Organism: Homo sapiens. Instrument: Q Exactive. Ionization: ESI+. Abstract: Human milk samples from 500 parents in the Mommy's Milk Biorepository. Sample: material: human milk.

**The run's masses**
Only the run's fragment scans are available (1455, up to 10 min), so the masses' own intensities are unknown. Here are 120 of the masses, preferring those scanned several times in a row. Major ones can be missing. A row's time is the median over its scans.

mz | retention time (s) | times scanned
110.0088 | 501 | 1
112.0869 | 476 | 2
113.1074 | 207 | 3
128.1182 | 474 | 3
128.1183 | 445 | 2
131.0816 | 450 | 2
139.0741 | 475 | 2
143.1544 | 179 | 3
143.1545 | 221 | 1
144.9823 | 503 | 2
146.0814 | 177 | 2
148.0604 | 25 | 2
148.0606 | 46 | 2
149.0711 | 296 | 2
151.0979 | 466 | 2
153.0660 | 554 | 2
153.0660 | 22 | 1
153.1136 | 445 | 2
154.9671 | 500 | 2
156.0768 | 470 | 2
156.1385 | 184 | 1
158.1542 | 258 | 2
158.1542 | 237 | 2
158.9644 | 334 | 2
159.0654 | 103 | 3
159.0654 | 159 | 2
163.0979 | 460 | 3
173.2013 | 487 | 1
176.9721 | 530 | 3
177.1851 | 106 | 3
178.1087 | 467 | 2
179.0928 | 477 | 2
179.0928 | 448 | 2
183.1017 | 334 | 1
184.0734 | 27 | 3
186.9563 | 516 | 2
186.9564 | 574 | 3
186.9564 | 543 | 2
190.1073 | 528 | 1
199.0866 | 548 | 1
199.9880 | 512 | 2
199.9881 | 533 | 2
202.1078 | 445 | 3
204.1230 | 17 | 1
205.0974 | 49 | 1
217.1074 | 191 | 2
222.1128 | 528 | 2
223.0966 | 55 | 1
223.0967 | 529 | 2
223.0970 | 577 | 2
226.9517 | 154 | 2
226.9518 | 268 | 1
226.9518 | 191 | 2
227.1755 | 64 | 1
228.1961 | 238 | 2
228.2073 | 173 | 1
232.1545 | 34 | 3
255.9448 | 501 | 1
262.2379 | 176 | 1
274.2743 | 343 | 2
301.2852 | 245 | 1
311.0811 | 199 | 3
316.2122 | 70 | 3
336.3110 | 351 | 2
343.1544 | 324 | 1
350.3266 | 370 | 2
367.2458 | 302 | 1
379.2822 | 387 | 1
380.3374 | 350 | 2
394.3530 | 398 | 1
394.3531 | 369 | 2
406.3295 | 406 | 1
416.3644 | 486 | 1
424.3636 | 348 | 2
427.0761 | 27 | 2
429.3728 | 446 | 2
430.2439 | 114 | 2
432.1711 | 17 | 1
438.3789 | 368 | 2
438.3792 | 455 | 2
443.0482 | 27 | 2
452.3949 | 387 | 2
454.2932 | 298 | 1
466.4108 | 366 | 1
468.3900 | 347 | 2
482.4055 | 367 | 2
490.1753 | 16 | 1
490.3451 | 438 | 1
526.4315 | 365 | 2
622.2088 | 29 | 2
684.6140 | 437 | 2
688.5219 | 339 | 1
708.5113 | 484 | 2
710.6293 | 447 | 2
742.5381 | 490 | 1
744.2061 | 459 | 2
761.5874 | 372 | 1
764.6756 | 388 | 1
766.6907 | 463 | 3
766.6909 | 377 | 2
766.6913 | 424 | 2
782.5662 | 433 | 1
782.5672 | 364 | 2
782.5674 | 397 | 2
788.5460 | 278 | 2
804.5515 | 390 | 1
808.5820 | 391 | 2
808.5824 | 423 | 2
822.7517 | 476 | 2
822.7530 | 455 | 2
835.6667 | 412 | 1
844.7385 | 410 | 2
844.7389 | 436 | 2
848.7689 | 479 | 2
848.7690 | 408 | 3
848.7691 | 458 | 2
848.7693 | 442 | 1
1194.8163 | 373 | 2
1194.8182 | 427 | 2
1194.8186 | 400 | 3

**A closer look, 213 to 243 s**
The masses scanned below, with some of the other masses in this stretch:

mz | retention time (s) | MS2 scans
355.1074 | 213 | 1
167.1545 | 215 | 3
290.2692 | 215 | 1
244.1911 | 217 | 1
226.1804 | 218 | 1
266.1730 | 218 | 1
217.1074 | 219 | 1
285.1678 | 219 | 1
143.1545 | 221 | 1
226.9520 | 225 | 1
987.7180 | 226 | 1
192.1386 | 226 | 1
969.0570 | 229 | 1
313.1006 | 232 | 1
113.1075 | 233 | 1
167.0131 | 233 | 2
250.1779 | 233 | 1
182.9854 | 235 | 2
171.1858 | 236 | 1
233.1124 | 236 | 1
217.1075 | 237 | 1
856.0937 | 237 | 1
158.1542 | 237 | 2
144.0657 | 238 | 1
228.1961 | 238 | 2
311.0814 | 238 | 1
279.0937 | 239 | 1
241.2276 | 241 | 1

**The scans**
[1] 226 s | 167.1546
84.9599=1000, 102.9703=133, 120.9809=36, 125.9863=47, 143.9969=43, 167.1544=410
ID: Tentative composition C10H19N2+. Another ion of the same compound would help confirm this. Much of the strong signal is not assigned to this ion.

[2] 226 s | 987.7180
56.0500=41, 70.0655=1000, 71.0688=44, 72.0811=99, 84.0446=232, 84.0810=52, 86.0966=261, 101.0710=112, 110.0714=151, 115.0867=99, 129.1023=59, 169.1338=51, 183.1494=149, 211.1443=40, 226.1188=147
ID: Small ions: 169.1338 C9H17N2O+, 129.1023 C6H13N2O+, 115.0867 C5H11N2O+, 110.0714 C5H8N3+, 101.0710 C4H9N2O+, 86.0966 C5H12N+, 84.0810 C5H10N+, 84.0446 C4H6NO+, 72.0811 C4H10N+, 70.0655 C4H8N+. Often a marker: 110.0714 (histidine immonium), 86.0966 (leucine or isoleucine immonium), 84.0446 (glutamate or glutamine fragment); isomers are possible. No formula scored well. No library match.

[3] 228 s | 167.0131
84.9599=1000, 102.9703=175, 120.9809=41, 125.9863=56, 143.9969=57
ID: Reads as inorganic or metal-containing ion.

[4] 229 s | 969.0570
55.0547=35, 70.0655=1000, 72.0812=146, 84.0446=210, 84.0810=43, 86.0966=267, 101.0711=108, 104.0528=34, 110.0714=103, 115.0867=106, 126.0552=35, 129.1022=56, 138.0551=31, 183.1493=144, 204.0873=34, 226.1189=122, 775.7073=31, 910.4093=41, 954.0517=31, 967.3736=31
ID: Small ions: 129.1022 C6H13N2O+, 115.0867 C5H11N2O+, 110.0714 C5H8N3+, 101.0711 C4H9N2O+, 86.0966 C5H12N+, 84.0446 C4H6NO+, 72.0812 C4H10N+, 70.0655 C4H8N+. Often a marker: 86.0966 (leucine or isoleucine immonium), 84.0446 (glutamate or glutamine fragment), 70.0655 (proline immonium); isomers are possible. No formula scored well. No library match.

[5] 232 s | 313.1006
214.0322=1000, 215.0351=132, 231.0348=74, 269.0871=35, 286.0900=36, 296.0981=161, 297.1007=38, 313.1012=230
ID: Tentative composition C17H17N2O2S+.
Annotated peaks:
- 313.1012 = precursor
- 296.0981 = C17H16N2OS+•
- 214.0322 = C12H8NOS+ (loss of C5H9NO)

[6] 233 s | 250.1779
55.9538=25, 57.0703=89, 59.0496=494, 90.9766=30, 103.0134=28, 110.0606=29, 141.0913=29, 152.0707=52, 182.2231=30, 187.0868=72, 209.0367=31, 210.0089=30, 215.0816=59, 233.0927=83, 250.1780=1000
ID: Tentatively 13-aminotridec-8-enoic acid, NCCCCC=CCCCCCCC(=O)O or a related isomer (C13H25NO2, [M+Na]+). Likely class: Fatty Acyls. Another ion of the same compound would help confirm this.
Annotated peaks:
- 250.1780 = precursor
- 141.0913 = C8H13O2+ (loss of C5H12NNa)
- 110.0606 = C6H8NO+
- 59.0496 = C3H7O+ (loss of C10H18NNaO)
- 57.0703 = C4H9+ (loss of C9H16NNaO2)

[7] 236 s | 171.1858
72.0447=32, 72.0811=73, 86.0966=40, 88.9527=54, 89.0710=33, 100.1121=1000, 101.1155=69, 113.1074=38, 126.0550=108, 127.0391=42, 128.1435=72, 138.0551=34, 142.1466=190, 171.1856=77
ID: Ion C10H23N2+, likely [M+H]+ of C10H22N2; structure open.
Annotated peaks:
- 171.1856 = precursor
- 128.1435 = C8H18N+ (loss of C2H5N)
- 100.1121 = C6H14N+ (loss of C4H9N)
- 72.0811 = C4H10N+ (loss of C6H13N)

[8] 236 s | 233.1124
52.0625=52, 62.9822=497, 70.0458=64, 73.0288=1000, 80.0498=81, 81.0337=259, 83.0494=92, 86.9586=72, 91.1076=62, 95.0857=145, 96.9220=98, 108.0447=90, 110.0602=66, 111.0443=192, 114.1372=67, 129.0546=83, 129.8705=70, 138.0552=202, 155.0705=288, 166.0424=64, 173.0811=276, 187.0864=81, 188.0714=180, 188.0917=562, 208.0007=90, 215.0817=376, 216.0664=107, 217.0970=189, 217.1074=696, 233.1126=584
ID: Precursor loses CH3NO to 188.0917. Small ions: 173.0811 C8H13O4+, 155.0705 C8H11O3+, 129.0546 C6H9O3+, 111.0443 C6H7O2+, 110.0602 C6H8NO+, 95.0857 C7H11+, 83.0494 C5H7O+, 81.0337 C5H5O+, 80.0498 C5H6N+, 73.0288 C3H5O2+. No formula scored well. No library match.

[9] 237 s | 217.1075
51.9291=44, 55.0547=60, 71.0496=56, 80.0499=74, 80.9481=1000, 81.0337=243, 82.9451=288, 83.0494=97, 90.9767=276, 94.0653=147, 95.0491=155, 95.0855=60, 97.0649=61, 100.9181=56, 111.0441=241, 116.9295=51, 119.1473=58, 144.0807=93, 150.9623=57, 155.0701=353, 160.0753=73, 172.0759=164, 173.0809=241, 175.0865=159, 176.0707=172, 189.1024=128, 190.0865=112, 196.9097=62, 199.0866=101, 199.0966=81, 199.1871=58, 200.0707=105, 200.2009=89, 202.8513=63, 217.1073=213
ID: Tentative composition C10H17O5+. The call may need more than this one scan. Much of the strong signal is not assigned to this ion.

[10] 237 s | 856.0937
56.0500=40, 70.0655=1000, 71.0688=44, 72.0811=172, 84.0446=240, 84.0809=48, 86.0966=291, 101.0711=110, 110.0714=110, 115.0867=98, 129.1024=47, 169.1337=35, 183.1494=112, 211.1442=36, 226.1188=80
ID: Small ions: 115.0867 C5H11N2O+, 110.0714 C5H8N3+, 101.0711 C4H9N2O+, 86.0966 C5H12N+, 84.0446 C4H6NO+, 72.0811 C4H10N+, 70.0655 C4H8N+. Often a marker: 86.0966 (leucine or isoleucine immonium), 84.0446 (glutamate or glutamine fragment), 70.0655 (proline immonium); isomers are possible. No formula scored well. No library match.

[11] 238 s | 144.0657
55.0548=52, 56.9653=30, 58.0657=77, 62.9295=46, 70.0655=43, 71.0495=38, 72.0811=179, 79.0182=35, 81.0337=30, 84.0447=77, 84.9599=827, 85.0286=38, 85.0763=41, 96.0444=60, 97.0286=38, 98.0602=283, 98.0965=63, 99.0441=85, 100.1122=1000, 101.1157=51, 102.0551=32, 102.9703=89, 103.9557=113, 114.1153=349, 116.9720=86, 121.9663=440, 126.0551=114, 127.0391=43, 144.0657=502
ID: Composition C6H10NO3+; not identified further. Another ion of the same compound would help confirm this. Much of the strong signal is not assigned to this ion.

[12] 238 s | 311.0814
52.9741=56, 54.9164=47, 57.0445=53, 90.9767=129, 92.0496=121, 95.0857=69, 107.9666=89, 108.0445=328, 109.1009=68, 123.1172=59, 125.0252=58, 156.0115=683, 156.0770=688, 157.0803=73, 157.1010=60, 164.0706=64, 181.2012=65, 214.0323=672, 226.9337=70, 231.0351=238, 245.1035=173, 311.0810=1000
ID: Tentatively Sulfadimethoxine, COc1cc(NS(=O)(=O)c2ccc(N)cc2)nc(OC)n1 (C12H14N4O4S, [M+H]+). This scan alone may not settle the call.
Structure candidates for C12H14N4O4S [M+H]+, most likely first:
- Sulfadimethoxine, COc1cc(NS(=O)(=O)c2ccc(N)cc2)nc(OC)n1 0.55
- Sulfadoxine, COc1ncnc(NS(=O)(=O)c2ccc(N)cc2)c1OC 0.16
- sulphamoprine, COc1cc(OC)nc(NS(=O)(=O)c2ccc(N)cc2)n1 0.03
- none of these 0.26
Annotated peaks:
- 311.0810 = precursor
- 245.1035 = C12H13N4O2+ (loss of H2O2S)
- 164.0706 = C9H10NO2+ (loss of C3H5N3O2S)
- 156.0770 = C6H10N3O2+ (loss of C6H5NO2S)
- 156.0115 = C6H6NO2S+ (loss of C6H9N3O2)
- 123.1172 = C9H15+ (loss of C3N4O4S)
- 109.1009 = C8H13+
- 108.0445 = C6H6NO+
- 95.0857 = C7H11+
- 92.0496 = C6H6N+
- 57.0445 = C2H5N2+

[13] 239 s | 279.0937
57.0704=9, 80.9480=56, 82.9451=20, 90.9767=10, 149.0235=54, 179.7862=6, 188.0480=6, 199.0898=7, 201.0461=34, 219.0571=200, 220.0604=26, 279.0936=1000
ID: Tentative composition C18H16OP+. This scan alone may not settle the call.

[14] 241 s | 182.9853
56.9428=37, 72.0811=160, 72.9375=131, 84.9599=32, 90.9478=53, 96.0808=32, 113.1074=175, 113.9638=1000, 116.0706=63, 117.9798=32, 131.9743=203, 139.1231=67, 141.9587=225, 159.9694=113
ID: Reads as inorganic or metal-containing ion.

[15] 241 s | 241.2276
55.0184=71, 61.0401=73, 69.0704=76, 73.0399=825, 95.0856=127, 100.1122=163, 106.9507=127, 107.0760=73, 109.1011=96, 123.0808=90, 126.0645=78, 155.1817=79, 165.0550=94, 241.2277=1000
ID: Ion C14H29N2O+, likely [M+H]+ of C14H28N2O; structure open. This scan alone may not settle the call.
Annotated peaks:
- 241.2277 = precursor
- 123.0808 = C8H11O+
- 109.1011 = C8H13+ (loss of C6H16N2O)
- 100.1122 = C6H14N+ (loss of C8H15NO)
- 95.0856 = C7H11+ (loss of C7H18N2O)
- 73.0399 = C2H5N2O+ (loss of C12H24)
- 69.0704 = C5H9+ (loss of C9H20N2O)
- 55.0184 = C3H3O+ (loss of C11H26N2)

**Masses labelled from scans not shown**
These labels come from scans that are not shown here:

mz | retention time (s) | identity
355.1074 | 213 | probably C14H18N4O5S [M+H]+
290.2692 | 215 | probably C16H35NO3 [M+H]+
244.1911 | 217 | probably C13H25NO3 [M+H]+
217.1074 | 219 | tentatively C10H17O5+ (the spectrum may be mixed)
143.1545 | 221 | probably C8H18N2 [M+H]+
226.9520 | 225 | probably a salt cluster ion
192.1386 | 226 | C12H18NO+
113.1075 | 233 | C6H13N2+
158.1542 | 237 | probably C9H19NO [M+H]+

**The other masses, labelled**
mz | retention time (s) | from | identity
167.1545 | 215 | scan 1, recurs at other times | tentatively C10H19N2+ (the spectrum may be mixed) (perhaps background, or a peak's tail)
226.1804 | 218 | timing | probably [M+H-H2O]+ of the molecule that gives 244.1911 (C13H25NO3)
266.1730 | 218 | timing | probably [M+Na]+ of the molecule that gives 244.1911 (C13H25NO3)
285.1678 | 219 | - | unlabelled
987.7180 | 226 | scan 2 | unlabelled
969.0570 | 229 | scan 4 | unlabelled
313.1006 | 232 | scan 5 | tentatively C17H17N2O2S+
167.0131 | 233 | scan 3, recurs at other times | probably an inorganic or metal-containing ion (perhaps background, or a peak's tail)
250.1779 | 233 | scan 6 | tentatively 13-aminotridec-8-enoic acid or an isomer, C13H25NO2 [M+Na]+
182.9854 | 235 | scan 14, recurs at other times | probably an inorganic or metal-containing ion (perhaps background, or a peak's tail)
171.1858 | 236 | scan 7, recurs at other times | probably C10H22N2 [M+H]+ (perhaps background, or a peak's tail)
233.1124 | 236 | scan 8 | unlabelled
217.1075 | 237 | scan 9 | tentatively C10H17O5+ (the spectrum may be mixed)
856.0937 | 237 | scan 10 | unlabelled
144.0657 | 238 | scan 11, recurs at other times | probably C6H10NO3+ (the spectrum may be mixed) (perhaps background, or a peak's tail)
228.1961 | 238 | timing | probably [M+H]+ of the molecule that gives 250.1779 (tentatively 13-aminotridec-8-enoic acid or an isomer)
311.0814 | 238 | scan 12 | tentatively Sulfadimethoxine, C12H14N4O4S [M+H]+, often an added standard
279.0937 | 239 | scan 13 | tentatively C18H16OP+
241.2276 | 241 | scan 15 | probably C14H28N2O [M+H]+

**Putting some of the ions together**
- At 217 s, 3 masses probably come from one molecule, C13H25NO3: 244.1911 [M+H]+, 266.1730 [M+Na]+ and 226.1804 [M+H-H2O]+.
- At 233 s, 2 masses probably come from one molecule, tentatively 13-aminotridec-8-enoic acid or an isomer (C13H25NO2): 250.1779 [M+Na]+ and 228.1961 [M+H]+.